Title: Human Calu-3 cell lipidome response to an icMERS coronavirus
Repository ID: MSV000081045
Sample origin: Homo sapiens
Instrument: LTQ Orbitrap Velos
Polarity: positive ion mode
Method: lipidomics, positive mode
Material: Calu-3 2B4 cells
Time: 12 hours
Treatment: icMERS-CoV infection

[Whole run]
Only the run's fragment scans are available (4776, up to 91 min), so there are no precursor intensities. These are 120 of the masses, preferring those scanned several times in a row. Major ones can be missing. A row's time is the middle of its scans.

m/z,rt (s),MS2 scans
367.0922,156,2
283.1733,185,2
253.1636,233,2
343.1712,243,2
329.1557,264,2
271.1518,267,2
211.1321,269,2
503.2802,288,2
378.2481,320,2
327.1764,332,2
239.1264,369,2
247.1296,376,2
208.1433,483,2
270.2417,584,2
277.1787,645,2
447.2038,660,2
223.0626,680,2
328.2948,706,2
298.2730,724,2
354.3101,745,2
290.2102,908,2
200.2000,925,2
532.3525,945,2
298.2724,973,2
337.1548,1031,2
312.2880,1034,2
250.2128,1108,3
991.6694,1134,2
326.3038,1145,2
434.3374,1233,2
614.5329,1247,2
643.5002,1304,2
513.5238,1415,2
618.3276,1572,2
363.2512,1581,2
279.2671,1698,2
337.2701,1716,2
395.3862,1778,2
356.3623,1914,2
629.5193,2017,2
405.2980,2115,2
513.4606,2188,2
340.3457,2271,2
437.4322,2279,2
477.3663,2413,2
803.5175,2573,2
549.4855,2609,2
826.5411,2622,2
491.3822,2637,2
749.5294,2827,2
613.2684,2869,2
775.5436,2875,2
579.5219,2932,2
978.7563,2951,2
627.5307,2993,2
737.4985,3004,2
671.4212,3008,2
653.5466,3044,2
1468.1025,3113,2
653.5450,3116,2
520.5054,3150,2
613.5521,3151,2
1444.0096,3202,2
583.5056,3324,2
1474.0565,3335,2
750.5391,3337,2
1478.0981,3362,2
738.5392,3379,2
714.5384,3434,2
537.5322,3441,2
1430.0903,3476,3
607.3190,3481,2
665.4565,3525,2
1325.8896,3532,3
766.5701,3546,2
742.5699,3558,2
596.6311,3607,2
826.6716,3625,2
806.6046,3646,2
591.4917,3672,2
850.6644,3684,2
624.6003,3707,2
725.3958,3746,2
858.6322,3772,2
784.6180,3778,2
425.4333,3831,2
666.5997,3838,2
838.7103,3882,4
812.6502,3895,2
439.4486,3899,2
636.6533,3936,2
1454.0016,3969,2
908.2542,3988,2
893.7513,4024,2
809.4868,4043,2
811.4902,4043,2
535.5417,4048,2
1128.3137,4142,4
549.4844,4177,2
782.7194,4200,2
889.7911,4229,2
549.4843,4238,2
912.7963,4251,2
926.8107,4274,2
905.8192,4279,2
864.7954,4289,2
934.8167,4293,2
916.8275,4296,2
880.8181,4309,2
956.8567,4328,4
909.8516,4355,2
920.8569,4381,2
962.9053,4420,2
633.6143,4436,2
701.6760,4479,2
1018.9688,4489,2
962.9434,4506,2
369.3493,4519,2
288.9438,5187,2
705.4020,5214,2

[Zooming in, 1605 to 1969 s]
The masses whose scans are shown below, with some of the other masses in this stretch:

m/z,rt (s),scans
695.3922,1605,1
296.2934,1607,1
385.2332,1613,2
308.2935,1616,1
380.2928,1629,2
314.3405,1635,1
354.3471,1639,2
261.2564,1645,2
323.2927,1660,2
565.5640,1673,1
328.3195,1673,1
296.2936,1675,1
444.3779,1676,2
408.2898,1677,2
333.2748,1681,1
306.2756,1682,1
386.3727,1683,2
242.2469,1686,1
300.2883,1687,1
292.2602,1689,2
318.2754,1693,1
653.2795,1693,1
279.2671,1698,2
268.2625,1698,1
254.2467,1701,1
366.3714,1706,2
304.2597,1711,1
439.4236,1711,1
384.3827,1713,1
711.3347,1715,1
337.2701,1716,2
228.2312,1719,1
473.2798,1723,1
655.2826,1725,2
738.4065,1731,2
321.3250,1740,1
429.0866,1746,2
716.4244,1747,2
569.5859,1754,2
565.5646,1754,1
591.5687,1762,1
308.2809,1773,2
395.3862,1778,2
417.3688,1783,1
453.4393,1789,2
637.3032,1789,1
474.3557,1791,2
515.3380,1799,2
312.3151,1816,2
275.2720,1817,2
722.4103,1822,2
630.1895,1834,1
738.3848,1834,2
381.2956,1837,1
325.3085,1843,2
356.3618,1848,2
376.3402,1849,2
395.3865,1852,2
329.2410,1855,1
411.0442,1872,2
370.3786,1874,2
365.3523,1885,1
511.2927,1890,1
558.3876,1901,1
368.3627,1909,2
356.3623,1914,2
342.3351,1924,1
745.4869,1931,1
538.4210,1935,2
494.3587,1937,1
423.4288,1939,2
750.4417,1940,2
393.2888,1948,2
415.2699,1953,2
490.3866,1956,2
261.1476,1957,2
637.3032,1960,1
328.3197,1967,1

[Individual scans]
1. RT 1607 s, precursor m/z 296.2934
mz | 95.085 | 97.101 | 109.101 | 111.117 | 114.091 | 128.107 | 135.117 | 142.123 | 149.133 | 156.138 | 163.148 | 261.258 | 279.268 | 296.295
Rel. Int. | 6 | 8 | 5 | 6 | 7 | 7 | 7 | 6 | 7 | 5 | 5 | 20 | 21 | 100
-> The ion is C19H38NO+. Confidence 1.00.
Fragment ions: m/z 95.085 C7H11+; m/z 97.101 C7H13+ (loss of C12H25NO); m/z 109.101 C8H13+ (loss of C11H25NO); m/z 111.117 C8H15+ (loss of C11H23NO); m/z 114.091 C6H12NO+ (loss of C13H26); m/z 128.107 C7H14NO+ (loss of C12H24); m/z 135.117 C10H15+; m/z 142.123 C8H16NO+ (loss of C11H22); m/z 149.133 C11H17+; m/z 156.138 C9H18NO+ (loss of C10H20); m/z 261.258 C19H33+ (loss of H2O + NH3); m/z 279.268 C19H35O+ (loss of NH3); m/z 296.295 precursor

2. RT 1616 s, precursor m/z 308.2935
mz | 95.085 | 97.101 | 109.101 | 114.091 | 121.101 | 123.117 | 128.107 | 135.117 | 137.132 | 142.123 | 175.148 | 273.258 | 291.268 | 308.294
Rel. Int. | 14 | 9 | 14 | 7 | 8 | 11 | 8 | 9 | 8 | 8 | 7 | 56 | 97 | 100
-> The ion is C20H38NO+. Confidence 0.99.
Fragment ions: m/z 95.085 C7H11+; m/z 97.101 C7H13+; m/z 109.101 C8H13+ (loss of C12H25NO); m/z 114.091 C6H12NO+ (loss of C14H26); m/z 121.101 C9H13+ (loss of C11H25NO); m/z 123.117 C9H15+ (loss of C11H23NO); m/z 128.107 C7H14NO+ (loss of C13H24); m/z 135.117 C10H15+ (loss of C10H23NO); m/z 137.132 C10H17+ (loss of C10H21NO); m/z 142.123 C8H16NO+ (loss of C12H22); m/z 273.258 C20H33+ (loss of H2O + NH3); m/z 291.268 C20H35O+ (loss of NH3); m/z 308.294 precursor

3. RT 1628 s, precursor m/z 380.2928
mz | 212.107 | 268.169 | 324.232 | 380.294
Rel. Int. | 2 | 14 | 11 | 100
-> C26H38NO+; most likely C26H37NO as [M+H]+. No structure assigned. Confidence 0.92.
Fragment ions: m/z 212.107 C14H14NO+ (loss of C12H24); m/z 268.169 C18H22NO+ (loss of C8H16); m/z 324.232 C22H30NO+ (loss of C4H8); m/z 380.294 precursor
Ranked candidates for C26H37NO [M+H]+: 2-phenyl-N-(2,4,6-tritert-butylphenyl)acetamide, CC(C)(C)c1cc(C(C)(C)C)c(NC(=O)Cc2ccccc2)c(C(C)(C)C)c1, p=0.22; Cc1ccc(C(=O)Nc2c(C(C)(C)C)cc(C(C)(C)C)cc2C(C)(C)C)cc1 (in silico), p=0.04; other, p=0.74

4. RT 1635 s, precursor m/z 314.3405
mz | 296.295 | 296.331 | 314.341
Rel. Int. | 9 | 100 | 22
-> The ion is C20H44NO+. Confidence 0.99.
Fragment ions: m/z 296.331 C20H42N+ (loss of H2O); m/z 314.341 precursor

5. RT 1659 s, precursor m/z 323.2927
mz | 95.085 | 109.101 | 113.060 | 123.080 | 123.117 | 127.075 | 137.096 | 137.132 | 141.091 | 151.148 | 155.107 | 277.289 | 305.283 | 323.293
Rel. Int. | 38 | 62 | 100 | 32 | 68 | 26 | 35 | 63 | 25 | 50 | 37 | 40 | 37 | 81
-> C21H39O2+; most likely C21H38O2 as [M+H]+. No structure assigned. Confidence 0.81.
Fragment ions: m/z 95.085 C7H11+; m/z 109.101 C8H13+; m/z 113.060 C6H9O2+; m/z 123.080 C8H11O+; m/z 123.117 C9H15+; m/z 127.075 C7H11O2+ (loss of C14H28); m/z 137.096 C9H13O+ (loss of C12H26O); m/z 137.132 C10H17+ (loss of C11H22O2); m/z 141.091 C8H13O2+ (loss of C13H26); m/z 151.148 C11H19+ (loss of C10H20O2); m/z 155.107 C9H15O2+ (loss of C12H24); m/z 277.289 C20H37+ (loss of CH2O2); m/z 305.283 C21H37O+ (loss of H2O); m/z 323.293 precursor
Ranked candidates for C21H38O2 [M+H]+: 3-Hexadecyl-5-methylfuran-2(5H)-one, CCCCCCCCCCCCCCCCC1=CC(C)OC1=O, p=0.16; other, p=0.84

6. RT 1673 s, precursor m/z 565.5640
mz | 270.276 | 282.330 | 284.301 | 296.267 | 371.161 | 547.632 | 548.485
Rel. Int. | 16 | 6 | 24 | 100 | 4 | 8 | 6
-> The ion is C36H73N2O2+. A better scan would help confirm this. Some main peaks are unassigned, so the spectrum may be mixed.

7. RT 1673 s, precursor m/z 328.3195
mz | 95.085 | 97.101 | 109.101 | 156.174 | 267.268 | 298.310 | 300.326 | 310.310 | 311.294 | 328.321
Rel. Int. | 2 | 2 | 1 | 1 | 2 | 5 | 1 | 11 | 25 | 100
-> Tentatively NAE 18:0, CCCCCCCCCCCCCCCCCC(=O)NCCO or a related isomer (C20H41NO2, [M+H]+). Confidence 0.70.
Fragment ions: m/z 95.085 C7H11+; m/z 97.101 C7H13+; m/z 109.101 C8H13+; m/z 156.174 C10H22N+ (loss of C10H20O2); m/z 267.268 C18H35O+ (loss of C2H7NO); m/z 298.310 C19H40NO+ (loss of CH2O); m/z 300.326 C19H42NO+ (loss of CO); m/z 310.310 C20H40NO+ (loss of H2O); m/z 311.294 C20H39O2+ (loss of NH3); m/z 328.321 precursor

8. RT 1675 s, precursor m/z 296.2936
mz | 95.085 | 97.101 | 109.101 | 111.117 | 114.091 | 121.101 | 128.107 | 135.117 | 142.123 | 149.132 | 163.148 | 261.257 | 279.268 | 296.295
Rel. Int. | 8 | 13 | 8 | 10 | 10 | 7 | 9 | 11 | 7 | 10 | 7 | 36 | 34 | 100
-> The ion is C19H38NO+. Confidence 1.00.
Fragment ions: m/z 95.085 C7H11+; m/z 97.101 C7H13+ (loss of C12H25NO); m/z 109.101 C8H13+ (loss of C11H25NO); m/z 111.117 C8H15+ (loss of C11H23NO); m/z 114.091 C6H12NO+ (loss of C13H26); m/z 121.101 C9H13+; m/z 128.107 C7H14NO+ (loss of C12H24); m/z 135.117 C10H15+; m/z 142.123 C8H16NO+ (loss of C11H22); m/z 149.132 C11H17+; m/z 261.257 C19H33+ (loss of H2O + NH3); m/z 279.268 C19H35O+ (loss of NH3); m/z 296.295 precursor

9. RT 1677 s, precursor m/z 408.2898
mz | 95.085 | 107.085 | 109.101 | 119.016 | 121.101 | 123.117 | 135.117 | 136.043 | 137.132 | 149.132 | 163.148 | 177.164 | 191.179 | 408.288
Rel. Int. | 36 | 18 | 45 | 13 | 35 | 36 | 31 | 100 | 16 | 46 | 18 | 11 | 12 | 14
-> C24H42NO2S+; most likely C24H41NO2S as [M+H]+. No structure assigned. Confidence 0.95.
Fragment ions: m/z 95.085 C7H11+; m/z 107.085 C8H11+; m/z 109.101 C8H13+; m/z 119.016 C4H7O2S+; m/z 121.101 C9H13+; m/z 123.117 C9H15+; m/z 135.117 C10H15+; m/z 136.043 C4H10NO2S+; m/z 137.132 C10H17+; m/z 149.132 C11H17+; m/z 163.148 C12H19+; m/z 177.164 C13H21+; m/z 191.179 C14H23+; m/z 408.288 precursor
Ranked candidates for C24H41NO2S [M+H]+: COC(=O)C(N)CSCC=C(C)CCC=C(C)CCC=C(C)CCC=C(C)C, p=0.33; COC(=O)C(CS)NCC=C(C)CCC=C(C)CCC=C(C)CCC=C(C)C, p=0.05; COC(=O)C(N)CSC(C=C(C)CCC=C(C)C)CC=C(C)CCC=C(C)C, p=0.03; other, p=0.59

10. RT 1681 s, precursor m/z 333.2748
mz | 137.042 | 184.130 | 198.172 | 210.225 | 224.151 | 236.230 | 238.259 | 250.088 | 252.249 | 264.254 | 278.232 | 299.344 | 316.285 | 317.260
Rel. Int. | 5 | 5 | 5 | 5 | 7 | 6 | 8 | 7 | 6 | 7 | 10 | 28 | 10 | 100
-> The ion is C20H38NaO2+. Another ion of the same compound would help confirm this. Some main peaks are unassigned, so the spectrum may be mixed.

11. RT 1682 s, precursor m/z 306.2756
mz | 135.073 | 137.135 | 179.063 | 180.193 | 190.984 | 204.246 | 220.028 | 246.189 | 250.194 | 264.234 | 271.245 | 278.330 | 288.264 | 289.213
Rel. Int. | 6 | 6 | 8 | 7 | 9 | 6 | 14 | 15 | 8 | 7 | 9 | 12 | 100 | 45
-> Best ion formula, uncertain: C18H37NNaO+. Another ion of the same compound would help confirm this. Confidence 0.69.
Fragment ions: m/z 288.264 C18H35NNa+ (loss of H2O)

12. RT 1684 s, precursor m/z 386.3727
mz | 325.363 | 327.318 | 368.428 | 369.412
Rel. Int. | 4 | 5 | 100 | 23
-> Best ion formula, uncertain: C22H48N3O2+. A better scan would help confirm this. Some main peaks are unassigned, so the spectrum may be mixed.

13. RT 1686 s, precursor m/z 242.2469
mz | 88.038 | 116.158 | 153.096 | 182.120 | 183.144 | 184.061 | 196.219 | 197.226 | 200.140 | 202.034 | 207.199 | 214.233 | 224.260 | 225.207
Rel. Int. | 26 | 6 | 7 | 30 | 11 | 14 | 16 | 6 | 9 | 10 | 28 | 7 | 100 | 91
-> Best ion formula, uncertain: C15H32NO+. A better scan would help confirm this. Some main peaks are unassigned, so the spectrum may be mixed.

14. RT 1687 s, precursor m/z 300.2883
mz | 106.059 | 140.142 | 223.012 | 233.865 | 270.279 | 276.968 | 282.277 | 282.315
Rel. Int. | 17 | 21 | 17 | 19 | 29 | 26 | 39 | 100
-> Best ion formula, uncertain: C18H38NO2+.

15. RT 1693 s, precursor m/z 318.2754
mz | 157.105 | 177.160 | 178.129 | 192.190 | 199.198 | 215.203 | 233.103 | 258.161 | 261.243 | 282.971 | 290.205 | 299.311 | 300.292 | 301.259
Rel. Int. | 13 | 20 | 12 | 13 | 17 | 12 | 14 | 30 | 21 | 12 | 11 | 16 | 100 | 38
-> Best ion formula, uncertain: C19H37NNaO+. Another ion of the same compound would help confirm this. Some main peaks are unassigned, so the spectrum may be mixed.

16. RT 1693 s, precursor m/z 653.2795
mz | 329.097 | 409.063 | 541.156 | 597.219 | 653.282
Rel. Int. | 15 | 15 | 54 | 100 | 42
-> Losses from the precursor: C4H8 to 597.219. Ranked ion formulas (unconfirmed): C29H49O14S+ 0.32; C36H42N2NaO8+ 0.20. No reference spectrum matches.

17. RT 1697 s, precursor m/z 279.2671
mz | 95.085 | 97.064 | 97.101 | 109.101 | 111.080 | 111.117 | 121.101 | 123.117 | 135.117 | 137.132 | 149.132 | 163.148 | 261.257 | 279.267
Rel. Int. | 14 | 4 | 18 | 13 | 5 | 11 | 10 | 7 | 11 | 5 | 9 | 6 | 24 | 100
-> A weak lead: FA 19:1, C19H36O2, [M+H-H2O]+. Confidence 0.52.
Fragment ions: m/z 95.085 C7H11+ (loss of C12H24O); m/z 97.064 C6H9O+ (loss of C13H26); m/z 97.101 C7H13+ (loss of C12H22O); m/z 109.101 C8H13+ (loss of C11H22O); m/z 111.080 C7H11O+ (loss of C12H24); m/z 111.117 C8H15+ (loss of C11H20O); m/z 121.101 C9H13+ (loss of C10H22O); m/z 123.117 C9H15+ (loss of C10H20O); m/z 135.117 C10H15+ (loss of C9H20O); m/z 137.132 C10H17+ (loss of C9H18O); m/z 149.132 C11H17+ (loss of C8H18O); m/z 163.148 C12H19+ (loss of C7H16O); m/z 261.257 C19H33+ (loss of H2O); m/z 279.267 precursor

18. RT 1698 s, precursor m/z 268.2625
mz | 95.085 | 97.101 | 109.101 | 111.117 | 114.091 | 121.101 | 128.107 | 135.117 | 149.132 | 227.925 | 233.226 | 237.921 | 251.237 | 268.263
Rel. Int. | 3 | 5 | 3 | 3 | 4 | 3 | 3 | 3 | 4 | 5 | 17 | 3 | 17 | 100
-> A weak lead: FA 17:1 amide, C17H33NO, [M+H]+. Confidence 0.55.
Fragment ions: m/z 95.085 C7H11+ (loss of C10H23NO); m/z 97.101 C7H13+ (loss of C10H21NO); m/z 109.101 C8H13+ (loss of C9H21NO); m/z 111.117 C8H15+ (loss of C9H19NO); m/z 114.091 C6H12NO+ (loss of C11H22); m/z 121.101 C9H13+; m/z 128.107 C7H14NO+ (loss of C10H20); m/z 135.117 C10H15+; m/z 233.226 C17H29+ (loss of H2O + NH3); m/z 251.237 C17H31O+ (loss of NH3); m/z 268.263 precursor

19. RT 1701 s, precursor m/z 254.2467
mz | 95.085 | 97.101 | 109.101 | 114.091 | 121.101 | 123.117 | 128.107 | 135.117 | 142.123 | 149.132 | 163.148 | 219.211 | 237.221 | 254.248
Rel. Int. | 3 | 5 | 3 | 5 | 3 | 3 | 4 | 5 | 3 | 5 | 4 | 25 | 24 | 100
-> The ion is C16H32NO+. Confidence 1.00.
Fragment ions: m/z 95.085 C7H11+ (loss of C9H21NO); m/z 97.101 C7H13+ (loss of C9H19NO); m/z 109.101 C8H13+ (loss of C8H19NO); m/z 114.091 C6H12NO+ (loss of C10H20); m/z 121.101 C9H13+; m/z 123.117 C9H15+ (loss of C7H17NO); m/z 128.107 C7H14NO+ (loss of C9H18); m/z 135.117 C10H15+; m/z 142.123 C8H16NO+ (loss of C8H16); m/z 219.211 C16H27+ (loss of H2O + NH3); m/z 237.221 C16H29O+ (loss of NH3); m/z 254.248 precursor

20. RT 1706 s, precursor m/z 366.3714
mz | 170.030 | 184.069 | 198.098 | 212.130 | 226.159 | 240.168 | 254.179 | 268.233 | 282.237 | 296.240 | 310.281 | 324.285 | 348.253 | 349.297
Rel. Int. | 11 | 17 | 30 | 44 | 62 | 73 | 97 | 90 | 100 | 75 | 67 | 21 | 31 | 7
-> The ion is C24H48NO+. A better scan would help confirm this. Some main peaks are unassigned, so the spectrum may be mixed.

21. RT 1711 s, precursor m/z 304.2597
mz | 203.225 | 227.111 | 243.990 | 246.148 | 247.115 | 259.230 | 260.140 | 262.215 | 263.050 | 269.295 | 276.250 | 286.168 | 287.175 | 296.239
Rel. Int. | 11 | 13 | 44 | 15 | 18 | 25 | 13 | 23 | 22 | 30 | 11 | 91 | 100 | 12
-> The ion is C18H35NNaO+. Another ion of the same compound would help confirm this. Some main peaks are unassigned, so the spectrum may be mixed.

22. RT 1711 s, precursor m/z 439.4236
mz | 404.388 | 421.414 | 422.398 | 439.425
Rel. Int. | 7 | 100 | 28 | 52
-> C27H55N2O2+; most likely C27H54N2O2 as [M+H]+. No structure assigned. Confidence 0.94.
Fragment ions: m/z 404.388 C27H50NO+ (loss of H2O + NH3); m/z 421.414 C27H53N2O+ (loss of H2O); m/z 422.398 C27H52NO2+ (loss of NH3); m/z 439.425 precursor

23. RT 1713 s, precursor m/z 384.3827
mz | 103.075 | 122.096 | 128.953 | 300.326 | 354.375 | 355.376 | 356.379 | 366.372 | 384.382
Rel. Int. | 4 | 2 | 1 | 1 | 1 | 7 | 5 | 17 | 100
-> Best ion formula, uncertain: C24H50NO2+. Confidence 0.86.
Fragment ions: m/z 103.075 C5H11O2+; m/z 122.096 C8H12N+; m/z 300.326 C19H42NO+ (loss of C5H8O); m/z 366.372 C24H48NO+ (loss of H2O); m/z 384.382 precursor
Ranked candidates for C24H49NO2 [M+H]+: NAE 22:0, CCCCCCCCCCCCCCCCCCCCCC(=O)NCCO, p=0.07; CCCCCCNC(=O)CCCCCCCCCCC(O)CCCCCC (in silico), p=0.06; other, p=0.87

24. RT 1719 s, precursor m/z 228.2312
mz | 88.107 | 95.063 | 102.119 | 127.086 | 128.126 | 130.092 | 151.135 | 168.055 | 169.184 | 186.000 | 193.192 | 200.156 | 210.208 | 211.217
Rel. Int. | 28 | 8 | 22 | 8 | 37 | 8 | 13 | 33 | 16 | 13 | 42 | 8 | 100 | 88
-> No confident formula. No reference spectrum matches.

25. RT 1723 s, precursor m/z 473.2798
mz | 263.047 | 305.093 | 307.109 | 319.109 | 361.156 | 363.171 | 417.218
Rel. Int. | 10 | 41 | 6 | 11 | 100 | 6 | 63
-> C28H42O4P+; most likely C28H41O4P as [M+H]+. No structure assigned. Confidence 0.91.
Fragment ions: m/z 263.047 C13H12O4P+; m/z 305.093 C16H18O4P+ (loss of C12H24); m/z 307.109 C16H20O4P+ (loss of C12H22); m/z 319.109 C17H20O4P+ (loss of C11H22); m/z 361.156 C20H26O4P+ (loss of C8H16); m/z 363.171 C20H28O4P+ (loss of C8H14); m/z 417.218 C24H34O4P+ (loss of C4H8)
Ranked candidates for C28H41O4P [M+H]+: CC(C)(C)c1cc2c(c(C(C)(C)C)c1)OP(=O)(O)Oc1c-2cc(C(C)(C)C)cc1C(C)(C)C, p=0.49; CCCc1cc2c(c(C(C)(C)C)c1)OP(=O)(O)Oc1c(cc(CCC)cc1C(C)(C)C)CC2, p=0.03; other, p=0.48

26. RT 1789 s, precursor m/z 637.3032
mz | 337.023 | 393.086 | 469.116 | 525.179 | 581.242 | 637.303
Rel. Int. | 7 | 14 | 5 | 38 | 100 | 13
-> Ion C29H49O15+; neutral C29H48O15, RDBE 6; structure open.
Fragment ions: m/z 393.086 C11H21O15+; m/z 469.116 C17H25O15+ (loss of C12H24); m/z 525.179 C21H33O15+ (loss of C8H16); m/z 581.242 C25H41O15+ (loss of C4H8); m/z 637.303 precursor

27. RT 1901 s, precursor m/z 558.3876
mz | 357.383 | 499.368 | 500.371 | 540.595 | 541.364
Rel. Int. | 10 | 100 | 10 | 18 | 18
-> The ion is C28H58NNaO6P+. Another ion of the same compound would help confirm this. Some main peaks are unassigned, so the spectrum may be mixed.

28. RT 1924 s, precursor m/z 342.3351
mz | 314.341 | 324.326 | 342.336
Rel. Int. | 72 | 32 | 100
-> C21H44NO2+; most likely C21H43NO2 as [M+H]+. No structure assigned. Confidence 0.89.
Fragment ions: m/z 314.341 C20H44NO+ (loss of CO); m/z 324.326 C21H42NO+ (loss of H2O); m/z 342.336 precursor

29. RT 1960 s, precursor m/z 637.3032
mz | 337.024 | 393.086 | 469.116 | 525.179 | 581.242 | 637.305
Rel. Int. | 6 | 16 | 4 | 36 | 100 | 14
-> C29H49O15+ fits the precursor's mass; [M+H]+ of C29H48O15. Structure not assigned.
Fragment ions: m/z 393.086 C11H21O15+; m/z 469.116 C17H25O15+ (loss of C12H24); m/z 525.179 C21H33O15+ (loss of C8H16); m/z 581.242 C25H41O15+ (loss of C4H8); m/z 637.305 precursor

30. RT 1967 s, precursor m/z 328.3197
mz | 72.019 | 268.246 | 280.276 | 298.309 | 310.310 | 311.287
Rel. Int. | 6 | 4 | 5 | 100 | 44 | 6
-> The ion is C20H42NO2+. Confidence 0.98.
Fragment ions: m/z 298.309 C19H40NO+ (loss of CH2O); m/z 310.310 C20H40NO+ (loss of H2O)

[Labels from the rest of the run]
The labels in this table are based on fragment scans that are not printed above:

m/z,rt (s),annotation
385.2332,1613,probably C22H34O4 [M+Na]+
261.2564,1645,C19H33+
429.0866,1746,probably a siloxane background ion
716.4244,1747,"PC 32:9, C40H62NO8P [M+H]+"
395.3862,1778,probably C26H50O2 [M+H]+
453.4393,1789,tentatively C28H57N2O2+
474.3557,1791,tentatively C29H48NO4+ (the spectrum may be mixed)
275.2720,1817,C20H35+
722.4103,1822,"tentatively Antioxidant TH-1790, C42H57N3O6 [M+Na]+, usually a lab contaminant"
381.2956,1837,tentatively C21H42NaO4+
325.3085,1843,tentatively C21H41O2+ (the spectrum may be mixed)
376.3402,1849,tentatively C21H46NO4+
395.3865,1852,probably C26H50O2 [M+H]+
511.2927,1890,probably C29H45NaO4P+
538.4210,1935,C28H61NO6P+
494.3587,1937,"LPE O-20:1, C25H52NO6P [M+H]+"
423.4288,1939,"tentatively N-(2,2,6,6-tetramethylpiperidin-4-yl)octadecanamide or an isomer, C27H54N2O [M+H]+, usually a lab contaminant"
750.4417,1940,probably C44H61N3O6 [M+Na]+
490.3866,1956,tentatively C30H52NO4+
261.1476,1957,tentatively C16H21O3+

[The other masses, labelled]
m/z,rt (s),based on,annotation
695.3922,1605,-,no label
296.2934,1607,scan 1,C19H38NO+
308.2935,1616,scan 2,C20H38NO+
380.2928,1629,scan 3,probably C26H37NO [M+H]+
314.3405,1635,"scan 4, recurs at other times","C20H44NO+ (perhaps background, or a peak's tail)"
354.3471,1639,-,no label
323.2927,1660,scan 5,probably C21H38O2 [M+H]+
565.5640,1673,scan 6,probably C36H73N2O2+ (the spectrum may be mixed)
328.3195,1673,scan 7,"tentatively NAE 18:0 or an isomer, C20H41NO2 [M+H]+"
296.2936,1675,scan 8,C19H38NO+
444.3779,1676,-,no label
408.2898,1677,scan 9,probably C24H41NO2S [M+H]+
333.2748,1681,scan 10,probably C20H38NaO2+ (the spectrum may be mixed)
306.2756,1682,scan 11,tentatively C18H37NNaO+
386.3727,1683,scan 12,tentatively C22H48N3O2+ (the spectrum may be mixed)
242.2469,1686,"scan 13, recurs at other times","tentatively C15H32NO+ (the spectrum may be mixed) (perhaps background, or a peak's tail)"
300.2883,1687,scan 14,tentatively C18H38NO2+
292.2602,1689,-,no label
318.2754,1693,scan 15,tentatively C19H37NNaO+ (the spectrum may be mixed)
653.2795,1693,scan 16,no label
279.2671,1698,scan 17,"tentatively FA 19:1, C19H36O2 [M+H-H2O]+"
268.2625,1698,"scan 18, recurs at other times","tentatively FA 17:1 amide, C17H33NO [M+H]+, usually a lab contaminant (perhaps background, or a peak's tail)"
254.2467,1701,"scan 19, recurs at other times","C16H32NO+ (perhaps background, or a peak's tail)"
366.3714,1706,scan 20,probably C24H48NO+ (the spectrum may be mixed)
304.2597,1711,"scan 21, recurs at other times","probably C18H35NNaO+ (the spectrum may be mixed) (perhaps background, or a peak's tail)"
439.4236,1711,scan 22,probably C27H54N2O2 [M+H]+
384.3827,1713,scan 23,tentatively C24H50NO2+
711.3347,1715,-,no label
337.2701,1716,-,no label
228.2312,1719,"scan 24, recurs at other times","no label (perhaps background, or a peak's tail)"
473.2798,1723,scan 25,probably C28H41O4P [M+H]+
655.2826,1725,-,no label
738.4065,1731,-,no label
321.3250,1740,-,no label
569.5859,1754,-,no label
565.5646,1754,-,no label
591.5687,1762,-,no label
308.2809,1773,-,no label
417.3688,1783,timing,probably [M+Na]+ of the molecule that gives 395.3862 (C26H50O2)
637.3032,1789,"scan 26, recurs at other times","C29H49O15+ (perhaps background, or a peak's tail)"
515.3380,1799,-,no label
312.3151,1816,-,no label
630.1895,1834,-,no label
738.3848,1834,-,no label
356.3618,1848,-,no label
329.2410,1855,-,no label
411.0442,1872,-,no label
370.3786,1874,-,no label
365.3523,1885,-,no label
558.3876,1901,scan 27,probably C28H58NNaO6P+ (the spectrum may be mixed)
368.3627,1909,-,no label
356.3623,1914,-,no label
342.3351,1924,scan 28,probably C21H43NO2 [M+H]+
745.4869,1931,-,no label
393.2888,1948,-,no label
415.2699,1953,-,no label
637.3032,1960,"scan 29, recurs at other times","probably C29H48O15 [M+H]+ (perhaps background, or a peak's tail)"
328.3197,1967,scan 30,C20H42NO2+

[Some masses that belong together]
- At 1778 s, 2 masses probably come from one molecule, C26H50O2: 395.3862 [M+H]+ and 417.3688 [M+Na]+.